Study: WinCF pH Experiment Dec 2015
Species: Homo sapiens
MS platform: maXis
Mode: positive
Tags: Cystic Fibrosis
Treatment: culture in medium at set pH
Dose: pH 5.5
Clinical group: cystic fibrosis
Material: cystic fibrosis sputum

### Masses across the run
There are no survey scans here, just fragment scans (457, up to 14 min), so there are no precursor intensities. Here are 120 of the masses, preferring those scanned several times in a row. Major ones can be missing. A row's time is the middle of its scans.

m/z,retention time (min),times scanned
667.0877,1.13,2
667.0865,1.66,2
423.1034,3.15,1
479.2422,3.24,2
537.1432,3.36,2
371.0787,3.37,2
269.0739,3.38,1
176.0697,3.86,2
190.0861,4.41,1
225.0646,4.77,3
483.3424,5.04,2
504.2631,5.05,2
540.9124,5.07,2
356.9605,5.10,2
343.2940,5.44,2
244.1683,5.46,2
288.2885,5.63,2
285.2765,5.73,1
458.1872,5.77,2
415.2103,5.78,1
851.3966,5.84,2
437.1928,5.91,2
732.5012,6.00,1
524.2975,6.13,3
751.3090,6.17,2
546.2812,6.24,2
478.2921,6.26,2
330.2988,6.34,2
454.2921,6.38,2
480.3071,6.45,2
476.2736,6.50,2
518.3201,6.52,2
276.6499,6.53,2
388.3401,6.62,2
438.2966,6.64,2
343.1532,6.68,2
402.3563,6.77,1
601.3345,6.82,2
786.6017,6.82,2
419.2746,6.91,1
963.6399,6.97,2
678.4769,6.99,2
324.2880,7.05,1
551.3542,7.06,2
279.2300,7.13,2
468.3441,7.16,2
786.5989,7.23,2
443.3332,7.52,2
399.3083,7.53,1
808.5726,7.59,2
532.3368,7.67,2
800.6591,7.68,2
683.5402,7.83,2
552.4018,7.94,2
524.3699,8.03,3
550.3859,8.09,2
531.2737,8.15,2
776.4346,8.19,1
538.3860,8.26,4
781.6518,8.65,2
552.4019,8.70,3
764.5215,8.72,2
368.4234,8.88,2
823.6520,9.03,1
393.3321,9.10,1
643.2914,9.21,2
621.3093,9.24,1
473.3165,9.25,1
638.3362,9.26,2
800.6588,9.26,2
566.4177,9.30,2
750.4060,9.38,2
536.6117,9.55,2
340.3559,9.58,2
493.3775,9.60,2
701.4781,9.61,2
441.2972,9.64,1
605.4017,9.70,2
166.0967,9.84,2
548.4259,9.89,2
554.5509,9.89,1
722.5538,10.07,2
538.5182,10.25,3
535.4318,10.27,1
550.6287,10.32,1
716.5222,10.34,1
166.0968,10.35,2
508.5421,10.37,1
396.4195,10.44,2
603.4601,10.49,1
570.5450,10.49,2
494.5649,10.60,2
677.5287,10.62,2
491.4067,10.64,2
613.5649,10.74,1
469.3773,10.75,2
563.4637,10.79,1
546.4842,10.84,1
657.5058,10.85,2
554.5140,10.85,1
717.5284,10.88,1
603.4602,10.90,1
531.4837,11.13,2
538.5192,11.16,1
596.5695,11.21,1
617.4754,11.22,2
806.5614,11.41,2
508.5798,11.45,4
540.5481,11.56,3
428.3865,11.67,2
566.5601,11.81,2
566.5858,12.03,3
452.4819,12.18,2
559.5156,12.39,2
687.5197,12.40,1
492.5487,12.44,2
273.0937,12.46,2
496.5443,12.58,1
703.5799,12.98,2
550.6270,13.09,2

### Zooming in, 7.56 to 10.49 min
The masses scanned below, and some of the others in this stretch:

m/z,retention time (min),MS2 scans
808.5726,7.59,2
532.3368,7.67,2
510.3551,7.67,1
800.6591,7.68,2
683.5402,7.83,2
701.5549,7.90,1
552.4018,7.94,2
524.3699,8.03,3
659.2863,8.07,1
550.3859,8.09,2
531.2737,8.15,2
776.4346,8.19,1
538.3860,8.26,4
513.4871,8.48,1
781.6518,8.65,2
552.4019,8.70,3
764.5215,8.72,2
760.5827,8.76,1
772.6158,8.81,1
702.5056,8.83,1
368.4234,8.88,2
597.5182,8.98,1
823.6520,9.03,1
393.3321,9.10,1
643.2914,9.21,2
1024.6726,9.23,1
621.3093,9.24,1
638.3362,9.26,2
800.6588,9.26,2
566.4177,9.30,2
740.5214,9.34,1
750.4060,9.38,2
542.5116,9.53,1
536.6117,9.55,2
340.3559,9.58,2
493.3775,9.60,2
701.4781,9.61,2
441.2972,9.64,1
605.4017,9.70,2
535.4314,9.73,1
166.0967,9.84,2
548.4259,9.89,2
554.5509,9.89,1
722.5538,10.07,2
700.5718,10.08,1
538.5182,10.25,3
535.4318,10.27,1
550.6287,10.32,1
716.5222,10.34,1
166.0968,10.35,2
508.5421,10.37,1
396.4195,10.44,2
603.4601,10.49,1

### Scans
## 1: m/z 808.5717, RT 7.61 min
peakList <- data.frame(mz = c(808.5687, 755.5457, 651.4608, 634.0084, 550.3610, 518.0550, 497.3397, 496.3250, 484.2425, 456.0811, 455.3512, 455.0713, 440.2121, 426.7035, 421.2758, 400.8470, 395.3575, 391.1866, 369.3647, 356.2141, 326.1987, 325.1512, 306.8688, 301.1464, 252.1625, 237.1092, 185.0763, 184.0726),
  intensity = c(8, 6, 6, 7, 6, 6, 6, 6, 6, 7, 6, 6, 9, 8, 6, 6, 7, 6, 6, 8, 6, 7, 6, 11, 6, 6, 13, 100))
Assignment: Ion formula probably C42H83NO11P+. This scan alone may not settle the call.
Chance of each structure:
- CCCCCCCCCCCCCCCC(=O)OCC(COP(=O)([O-])OCC[N+](C)(C)C)OC(=O)CCCCCCCC1OOC(CCCCCCCC)O1 as [M+H]+ (0.31)
- CCCCCCCCCCCCCCCC(=O)OCC(COP(=O)(O)OCC[N+](C)(C)C)OC(=O)CCCCCCCC1OOOC1CCCCCCCC as [M]+ (0.05)
- something else (0.64)
Peaks:
- m/z 808.5687 C42H83NO11P+ precursor
- m/z 755.5457 C39H80O11P+ (C3H3N lost)
- m/z 421.2758 C21H41O8+
- m/z 184.0726 C5H15NO4P+

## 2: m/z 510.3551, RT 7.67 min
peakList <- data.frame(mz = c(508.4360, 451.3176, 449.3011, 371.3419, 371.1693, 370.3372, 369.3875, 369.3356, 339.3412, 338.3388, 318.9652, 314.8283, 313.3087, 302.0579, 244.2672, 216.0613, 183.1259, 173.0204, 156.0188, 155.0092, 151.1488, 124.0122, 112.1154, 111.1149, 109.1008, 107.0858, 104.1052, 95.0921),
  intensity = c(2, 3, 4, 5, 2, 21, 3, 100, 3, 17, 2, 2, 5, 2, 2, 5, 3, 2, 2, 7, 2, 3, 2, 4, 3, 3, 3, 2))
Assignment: [M+H]+ of LPE 20:0, C25H52NO7P (rule-based lipid annotation).
Peaks:
- m/z 369.3356 C23H45O3+
- m/z 338.3388 C22H44NO+
- m/z 313.3087 C20H41O2+
- m/z 216.0613 C5H15NO6P+
- m/z 155.0092 C3H8O5P+

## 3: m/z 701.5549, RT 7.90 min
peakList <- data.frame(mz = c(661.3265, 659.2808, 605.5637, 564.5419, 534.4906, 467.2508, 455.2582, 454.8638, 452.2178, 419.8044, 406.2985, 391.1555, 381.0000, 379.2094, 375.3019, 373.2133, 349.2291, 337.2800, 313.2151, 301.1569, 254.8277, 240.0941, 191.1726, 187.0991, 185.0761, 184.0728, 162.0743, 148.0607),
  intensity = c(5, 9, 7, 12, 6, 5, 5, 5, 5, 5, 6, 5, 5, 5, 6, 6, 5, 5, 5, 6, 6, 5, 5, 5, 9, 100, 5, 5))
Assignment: Lipid: SM 34:2;O2 (C39H77N2O6P, [M+H]+).
Peaks:
- m/z 605.5637 C36H78O4P+ (C3N2O2 lost)
- m/z 313.2151 C21H29O2+
- m/z 184.0728 C5H15NO4P+

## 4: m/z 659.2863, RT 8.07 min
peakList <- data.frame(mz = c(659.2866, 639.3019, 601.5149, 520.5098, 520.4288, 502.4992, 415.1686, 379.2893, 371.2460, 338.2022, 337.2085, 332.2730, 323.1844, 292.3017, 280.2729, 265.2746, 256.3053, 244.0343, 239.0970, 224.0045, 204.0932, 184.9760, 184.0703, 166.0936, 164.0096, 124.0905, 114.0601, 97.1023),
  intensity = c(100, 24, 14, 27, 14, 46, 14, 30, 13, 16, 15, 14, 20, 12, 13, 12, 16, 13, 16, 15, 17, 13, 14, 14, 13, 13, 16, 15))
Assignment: Formula: undetermined. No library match.

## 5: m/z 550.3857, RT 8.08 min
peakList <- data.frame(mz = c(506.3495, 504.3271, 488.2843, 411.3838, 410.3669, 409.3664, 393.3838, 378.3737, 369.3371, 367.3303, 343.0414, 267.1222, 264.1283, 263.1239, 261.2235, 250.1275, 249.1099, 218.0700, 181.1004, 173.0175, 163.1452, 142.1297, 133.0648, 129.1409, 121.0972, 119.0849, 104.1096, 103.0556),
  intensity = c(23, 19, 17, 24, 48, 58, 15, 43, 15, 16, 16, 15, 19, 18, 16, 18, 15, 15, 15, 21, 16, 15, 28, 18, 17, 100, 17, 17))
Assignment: Formula only (level 4): ion C28H57NO7P+; adduct uncertain.
Peaks:
- m/z 411.3838 C26H51O3+
- m/z 409.3664 C26H49O3+
- m/z 378.3737 C25H48NO+
- m/z 249.1099 C14H17O4+
- m/z 181.1004 C14H13+
- m/z 133.0648 C9H9O+
- m/z 119.0849 C9H11+

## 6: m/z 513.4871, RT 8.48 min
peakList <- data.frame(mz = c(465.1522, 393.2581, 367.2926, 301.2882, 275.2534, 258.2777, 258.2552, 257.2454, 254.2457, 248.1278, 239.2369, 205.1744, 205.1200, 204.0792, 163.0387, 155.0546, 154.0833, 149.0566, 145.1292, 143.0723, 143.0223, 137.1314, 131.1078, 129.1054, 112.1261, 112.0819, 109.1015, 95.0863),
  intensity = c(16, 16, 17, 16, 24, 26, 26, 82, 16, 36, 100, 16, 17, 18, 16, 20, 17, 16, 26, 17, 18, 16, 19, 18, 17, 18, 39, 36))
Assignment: The ion at 257.2454 would be the monomer if this is a proton-bound dimer. Fragments with one fitting formula: 137.1314 C10H17+, 109.1015 C8H13+, 95.0863 C7H11+. Candidate ion formulas, none certain: C32H65O4+ 0.37. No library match.

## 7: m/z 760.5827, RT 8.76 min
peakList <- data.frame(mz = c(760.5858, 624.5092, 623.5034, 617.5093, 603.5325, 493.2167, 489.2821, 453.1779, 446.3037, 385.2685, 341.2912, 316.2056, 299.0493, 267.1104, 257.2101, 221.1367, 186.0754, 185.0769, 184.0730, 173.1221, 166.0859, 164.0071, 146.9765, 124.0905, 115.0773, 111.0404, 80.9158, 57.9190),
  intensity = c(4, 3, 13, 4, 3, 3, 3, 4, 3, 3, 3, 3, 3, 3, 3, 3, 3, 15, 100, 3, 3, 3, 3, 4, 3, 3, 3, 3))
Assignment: Probably PC 34:1, C42H82NO8P, as [M+H]+.
Peaks:
- m/z 760.5858 C42H83NO8P+ precursor
- m/z 623.5034 C41H67O4+
- m/z 184.0730 C5H15NO4P+

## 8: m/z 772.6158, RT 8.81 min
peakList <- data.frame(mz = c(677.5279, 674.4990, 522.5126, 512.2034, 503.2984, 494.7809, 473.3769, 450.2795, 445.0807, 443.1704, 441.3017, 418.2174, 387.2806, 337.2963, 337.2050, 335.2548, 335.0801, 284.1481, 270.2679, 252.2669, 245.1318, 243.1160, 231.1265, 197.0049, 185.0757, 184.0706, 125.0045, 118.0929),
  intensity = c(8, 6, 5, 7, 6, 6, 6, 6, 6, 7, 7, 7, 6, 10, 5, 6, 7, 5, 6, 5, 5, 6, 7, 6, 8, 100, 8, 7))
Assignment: Composition C44H87NO7P+; not identified further.

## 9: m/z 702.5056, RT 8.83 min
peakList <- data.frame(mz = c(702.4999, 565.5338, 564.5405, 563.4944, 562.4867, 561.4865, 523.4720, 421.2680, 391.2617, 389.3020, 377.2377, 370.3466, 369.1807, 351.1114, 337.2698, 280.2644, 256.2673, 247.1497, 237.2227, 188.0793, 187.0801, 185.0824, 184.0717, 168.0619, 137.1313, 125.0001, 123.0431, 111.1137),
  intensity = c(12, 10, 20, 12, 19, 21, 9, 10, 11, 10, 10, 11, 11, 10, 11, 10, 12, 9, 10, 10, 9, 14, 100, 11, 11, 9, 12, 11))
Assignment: Ion formula probably C38H73NO8P+.
Peaks:
- m/z 702.4999 C38H73NO8P+ precursor
- m/z 561.4865 C36H65O4+
- m/z 523.4720 C33H63O4+
- m/z 421.2680 C21H42O6P+
- m/z 391.2617 C20H40O5P+
- m/z 389.3020 C25H41O3+
- m/z 370.3466 C26H44N+
- m/z 369.1807 C19H30O5P+
- m/z 280.2644 C18H34NO+
- m/z 185.0824 C12H11NO+•
- m/z 184.0717 C5H15NO4P+
- m/z 137.1313 C10H17+
- m/z 125.0001 C2H6O4P+
- m/z 123.0431 C7H7O2+

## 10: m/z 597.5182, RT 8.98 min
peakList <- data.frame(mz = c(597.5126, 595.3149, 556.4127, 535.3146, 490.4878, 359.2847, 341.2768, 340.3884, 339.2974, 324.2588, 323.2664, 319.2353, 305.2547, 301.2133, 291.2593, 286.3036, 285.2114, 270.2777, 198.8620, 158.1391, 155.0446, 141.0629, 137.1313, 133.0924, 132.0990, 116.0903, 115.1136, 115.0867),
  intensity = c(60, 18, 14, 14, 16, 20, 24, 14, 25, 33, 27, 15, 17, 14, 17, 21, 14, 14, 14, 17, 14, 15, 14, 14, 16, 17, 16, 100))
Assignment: Fragments with one fitting formula: 137.1313 C10H17+, 115.0867 C5H11N2O+. Formula: undetermined. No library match.

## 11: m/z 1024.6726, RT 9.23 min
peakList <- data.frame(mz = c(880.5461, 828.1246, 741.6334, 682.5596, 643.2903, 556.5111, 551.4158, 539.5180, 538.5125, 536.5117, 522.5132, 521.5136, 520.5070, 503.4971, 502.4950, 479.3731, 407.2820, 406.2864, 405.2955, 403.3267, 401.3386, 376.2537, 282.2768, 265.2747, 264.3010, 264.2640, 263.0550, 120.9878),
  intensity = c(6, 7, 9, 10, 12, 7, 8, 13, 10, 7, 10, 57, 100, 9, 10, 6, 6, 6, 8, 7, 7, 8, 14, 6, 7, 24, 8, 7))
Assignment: C52H98NO18+; most likely C52H97NO18 as [M+H]+. No structure assigned. Much of the strong signal is not assigned to this ion.

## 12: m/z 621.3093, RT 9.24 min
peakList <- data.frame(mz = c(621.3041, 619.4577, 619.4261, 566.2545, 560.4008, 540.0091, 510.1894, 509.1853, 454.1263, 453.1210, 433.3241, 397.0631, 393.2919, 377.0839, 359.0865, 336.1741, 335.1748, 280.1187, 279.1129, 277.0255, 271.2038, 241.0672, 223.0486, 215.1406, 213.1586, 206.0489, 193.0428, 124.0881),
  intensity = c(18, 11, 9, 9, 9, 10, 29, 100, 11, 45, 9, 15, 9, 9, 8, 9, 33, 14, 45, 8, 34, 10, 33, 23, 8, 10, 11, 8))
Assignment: C33H51O7P2+; most likely C33H50O7P2 as [M+H]+. No structure assigned.
Chance of each structure for C33H50O7P2 [M+H]+:
- CC(C)(C)c1ccc(OP2OCC3(CO2)COP(=O)(Oc2ccc(C(C)(C)C)cc2C(C)(C)C)OC3)c(C(C)(C)C)c1 (0.45)
- something else (0.55)
Peaks:
- m/z 621.3041 C33H51O7P2+ precursor
- m/z 509.1853 C25H35O7P2+
- m/z 453.1210 C21H27O7P2+
- m/z 271.2038 C19H27O+
- m/z 223.0486 C4H17O6P2+

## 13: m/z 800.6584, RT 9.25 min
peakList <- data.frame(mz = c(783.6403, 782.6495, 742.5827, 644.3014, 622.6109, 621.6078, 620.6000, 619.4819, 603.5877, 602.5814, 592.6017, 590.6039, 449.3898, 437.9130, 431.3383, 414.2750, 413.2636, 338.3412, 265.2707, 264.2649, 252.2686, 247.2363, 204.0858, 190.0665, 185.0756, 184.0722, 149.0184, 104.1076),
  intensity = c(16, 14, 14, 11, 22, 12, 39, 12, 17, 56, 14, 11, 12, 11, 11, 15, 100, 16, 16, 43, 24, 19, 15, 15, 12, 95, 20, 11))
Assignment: Mass differences fit H2O to 782.6495, C6H12O6 to 620.6000. Fragments with one fitting formula: 104.1076 C5H14NO+. Formula: undetermined. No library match.

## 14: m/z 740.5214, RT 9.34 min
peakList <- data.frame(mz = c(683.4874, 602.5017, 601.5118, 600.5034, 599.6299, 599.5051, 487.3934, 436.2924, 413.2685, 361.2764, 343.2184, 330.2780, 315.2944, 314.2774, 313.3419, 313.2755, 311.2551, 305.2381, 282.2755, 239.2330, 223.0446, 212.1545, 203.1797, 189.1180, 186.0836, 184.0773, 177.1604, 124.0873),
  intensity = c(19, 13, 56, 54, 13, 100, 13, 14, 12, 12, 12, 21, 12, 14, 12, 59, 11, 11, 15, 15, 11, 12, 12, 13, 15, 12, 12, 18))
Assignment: Composition C41H75NO8P+; not identified further. Class: Glycerophospholipids.
Peaks:
- m/z 683.4874 C38H70NO7P+•
- m/z 599.5051 C39H67O4+
- m/z 413.2685 C22H40NO4P+•
- m/z 361.2764 C26H35N+•
- m/z 330.2780 C22H36NO+
- m/z 313.2755 C22H35N+•
- m/z 311.2551 C19H35O3+
- m/z 203.1797 C15H23+

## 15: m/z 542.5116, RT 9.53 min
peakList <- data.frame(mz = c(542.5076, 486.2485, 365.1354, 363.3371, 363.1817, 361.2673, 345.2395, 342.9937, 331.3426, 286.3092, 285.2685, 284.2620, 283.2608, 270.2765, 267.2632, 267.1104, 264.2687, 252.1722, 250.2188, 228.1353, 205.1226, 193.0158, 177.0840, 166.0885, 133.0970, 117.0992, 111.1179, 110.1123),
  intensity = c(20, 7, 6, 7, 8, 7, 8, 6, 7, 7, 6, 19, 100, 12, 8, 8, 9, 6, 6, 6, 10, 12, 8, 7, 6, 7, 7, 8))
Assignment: Ion formula probably C33H68NO4+.
Chance of each structure for C33H64O4 [M+NH4]+:
- 3-pentadecanoyloxyoctadecanoic acid, CCCCCCCCCCCCCCCC(CC(=O)O)OC(=O)CCCCCCCCCCCCCC (0.05)
- 4-pentadecanoyloxyoctadecanoic acid, CCCCCCCCCCCCCCC(=O)OC(CCCCCCCCCCCCCC)CCC(=O)O (0.05)
- something else (0.90)
Peaks:
- m/z 542.5076 C33H68NO4+ precursor
- m/z 286.3092 C18H40NO+
- m/z 283.2608 C18H35O2+
- m/z 270.2765 C17H36NO+
- m/z 264.2687 C18H34N+

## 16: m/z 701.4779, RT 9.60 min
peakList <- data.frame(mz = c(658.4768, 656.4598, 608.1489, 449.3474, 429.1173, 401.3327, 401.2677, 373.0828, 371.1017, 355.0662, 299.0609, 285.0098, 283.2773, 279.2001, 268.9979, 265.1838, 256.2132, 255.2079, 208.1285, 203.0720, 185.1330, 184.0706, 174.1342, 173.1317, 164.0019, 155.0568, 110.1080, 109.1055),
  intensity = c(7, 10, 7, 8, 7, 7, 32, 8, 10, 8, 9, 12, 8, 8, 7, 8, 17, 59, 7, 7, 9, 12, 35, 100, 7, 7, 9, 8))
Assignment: Mass differences fit CH3NO to 656.4598. Fragments with one fitting formula: 173.1317 C13H17+. Formula: undetermined. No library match.

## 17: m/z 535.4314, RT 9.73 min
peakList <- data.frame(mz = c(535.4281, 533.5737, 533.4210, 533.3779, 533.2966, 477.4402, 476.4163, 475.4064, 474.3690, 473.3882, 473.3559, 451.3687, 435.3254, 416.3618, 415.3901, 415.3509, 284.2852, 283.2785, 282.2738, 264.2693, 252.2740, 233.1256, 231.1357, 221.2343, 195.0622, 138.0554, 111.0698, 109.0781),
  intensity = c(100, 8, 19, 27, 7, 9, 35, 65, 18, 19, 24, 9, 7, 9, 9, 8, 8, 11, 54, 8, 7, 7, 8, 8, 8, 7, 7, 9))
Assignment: Fragments with one fitting formula: 138.0554 C7H8NO2+. Formula: undetermined. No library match.

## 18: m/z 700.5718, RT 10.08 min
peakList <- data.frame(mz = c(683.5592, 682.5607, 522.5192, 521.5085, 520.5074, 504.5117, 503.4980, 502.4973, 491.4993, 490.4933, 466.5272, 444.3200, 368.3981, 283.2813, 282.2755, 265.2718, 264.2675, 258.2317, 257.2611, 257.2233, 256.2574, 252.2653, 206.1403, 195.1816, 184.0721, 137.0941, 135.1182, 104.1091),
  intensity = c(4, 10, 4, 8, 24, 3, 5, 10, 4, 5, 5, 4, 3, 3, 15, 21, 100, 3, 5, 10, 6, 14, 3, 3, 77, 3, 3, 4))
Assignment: Lipid: HexCer 18:1;O2/16:0 (C40H77NO8, [M+H]+).
Peaks:
- m/z 682.5607 C40H76NO7+ (H2O lost)
- m/z 522.5192 C34H68NO2+
- m/z 520.5074 C34H66NO2+
- m/z 502.4973 C34H64NO+
- m/z 490.4933 C33H64NO+
- m/z 264.2675 C18H34N+

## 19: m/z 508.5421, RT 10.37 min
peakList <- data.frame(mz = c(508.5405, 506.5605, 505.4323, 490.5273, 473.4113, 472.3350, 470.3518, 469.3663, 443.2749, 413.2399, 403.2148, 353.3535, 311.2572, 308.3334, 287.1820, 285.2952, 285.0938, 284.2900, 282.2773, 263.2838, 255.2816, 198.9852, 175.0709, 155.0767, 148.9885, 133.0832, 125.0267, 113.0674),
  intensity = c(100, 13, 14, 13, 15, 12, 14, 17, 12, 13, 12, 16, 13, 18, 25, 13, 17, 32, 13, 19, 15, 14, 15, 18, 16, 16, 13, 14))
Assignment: Ion formula probably C34H70NO+. Much of the strong signal is not assigned to this ion.

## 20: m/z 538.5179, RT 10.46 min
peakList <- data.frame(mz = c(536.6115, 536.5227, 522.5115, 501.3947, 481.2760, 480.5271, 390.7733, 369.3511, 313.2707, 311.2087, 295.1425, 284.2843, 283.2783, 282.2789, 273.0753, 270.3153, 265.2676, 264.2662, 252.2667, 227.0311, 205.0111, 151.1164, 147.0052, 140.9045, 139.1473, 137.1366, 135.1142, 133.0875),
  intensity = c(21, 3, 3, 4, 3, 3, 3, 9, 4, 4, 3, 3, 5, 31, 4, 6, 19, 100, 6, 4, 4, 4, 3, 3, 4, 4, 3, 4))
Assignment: ceramide; Cer 18:1;O2/16:0; C34H67NO3; [M+H]+.
Peaks:
- m/z 282.2789 C18H36NO+
- m/z 270.3153 C18H40N+
- m/z 264.2662 C18H34N+
- m/z 252.2667 C17H34N+

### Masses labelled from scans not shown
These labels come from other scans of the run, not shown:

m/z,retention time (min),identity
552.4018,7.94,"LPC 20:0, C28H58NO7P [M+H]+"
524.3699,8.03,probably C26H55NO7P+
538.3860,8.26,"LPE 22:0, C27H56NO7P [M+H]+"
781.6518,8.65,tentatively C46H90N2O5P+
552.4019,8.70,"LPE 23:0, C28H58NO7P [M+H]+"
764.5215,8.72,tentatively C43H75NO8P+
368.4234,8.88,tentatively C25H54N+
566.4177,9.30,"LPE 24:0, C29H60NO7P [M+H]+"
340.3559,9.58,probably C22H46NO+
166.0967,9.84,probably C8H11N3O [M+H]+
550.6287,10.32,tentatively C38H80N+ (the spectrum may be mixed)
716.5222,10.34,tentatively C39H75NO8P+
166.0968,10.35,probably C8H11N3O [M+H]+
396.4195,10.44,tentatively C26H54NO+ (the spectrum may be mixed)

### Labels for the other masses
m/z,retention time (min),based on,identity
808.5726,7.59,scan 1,tentatively C42H83NO11P+
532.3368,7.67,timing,probably [M+Na]+ of the molecule that gives 510.3551 (LPE 20:0)
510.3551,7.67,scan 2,"LPE 20:0, C25H52NO7P [M+H]+"
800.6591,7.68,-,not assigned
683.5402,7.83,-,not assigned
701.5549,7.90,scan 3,"SM 34:2;O2, C39H77N2O6P [M+H]+"
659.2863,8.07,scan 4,not assigned
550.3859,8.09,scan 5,C28H57NO7P+
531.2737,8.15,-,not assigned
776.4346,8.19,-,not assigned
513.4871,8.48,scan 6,not assigned
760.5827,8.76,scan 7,"likely PC 34:1, C42H82NO8P [M+H]+"
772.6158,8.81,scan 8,probably C44H87NO7P+
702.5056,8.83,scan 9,tentatively C38H73NO8P+
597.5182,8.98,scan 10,not assigned
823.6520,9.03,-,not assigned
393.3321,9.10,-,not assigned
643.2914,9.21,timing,probably [M+Na]+ of the molecule that gives 621.3093 (C33H50O7P2)
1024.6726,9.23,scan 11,probably C52H97NO18 [M+H]+ (the spectrum may be mixed)
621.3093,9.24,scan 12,probably C33H50O7P2 [M+H]+
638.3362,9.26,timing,probably [M+NH4]+ of the molecule that gives 621.3093 (C33H50O7P2)
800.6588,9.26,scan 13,not assigned
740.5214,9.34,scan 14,C41H75NO8P+
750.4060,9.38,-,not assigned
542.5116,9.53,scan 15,tentatively C33H68NO4+
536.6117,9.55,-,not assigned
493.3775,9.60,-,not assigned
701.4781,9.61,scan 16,not assigned
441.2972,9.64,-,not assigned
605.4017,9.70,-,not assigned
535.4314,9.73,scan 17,not assigned
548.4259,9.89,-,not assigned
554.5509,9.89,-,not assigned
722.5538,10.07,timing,probably [M+Na]+ of the molecule that gives 700.5718 (HexCer 18:1;O2/16:0)
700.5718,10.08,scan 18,"HexCer 18:1;O2/16:0, C40H77NO8 [M+H]+"
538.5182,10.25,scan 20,"Cer 18:1;O2/16:0, C34H67NO3 [M+H]+"
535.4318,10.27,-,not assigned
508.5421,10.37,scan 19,tentatively C34H70NO+ (the spectrum may be mixed)
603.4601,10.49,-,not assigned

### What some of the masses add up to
- At 7.67 min, 2 masses probably come from one molecule, LPE 20:0 (C25H52NO7P): 510.3551 [M+H]+ and 532.3368 [M+Na]+.
- At 9.24 min, 3 masses probably come from one molecule, C33H50O7P2: 621.3093 [M+H]+, 643.2914 [M+Na]+ and 638.3362 [M+NH4]+.
- At 10.08 min, 2 masses probably come from one molecule, HexCer 18:1;O2/16:0 (C40H77NO8): 700.5718 [M+H]+ and 722.5538 [M+Na]+.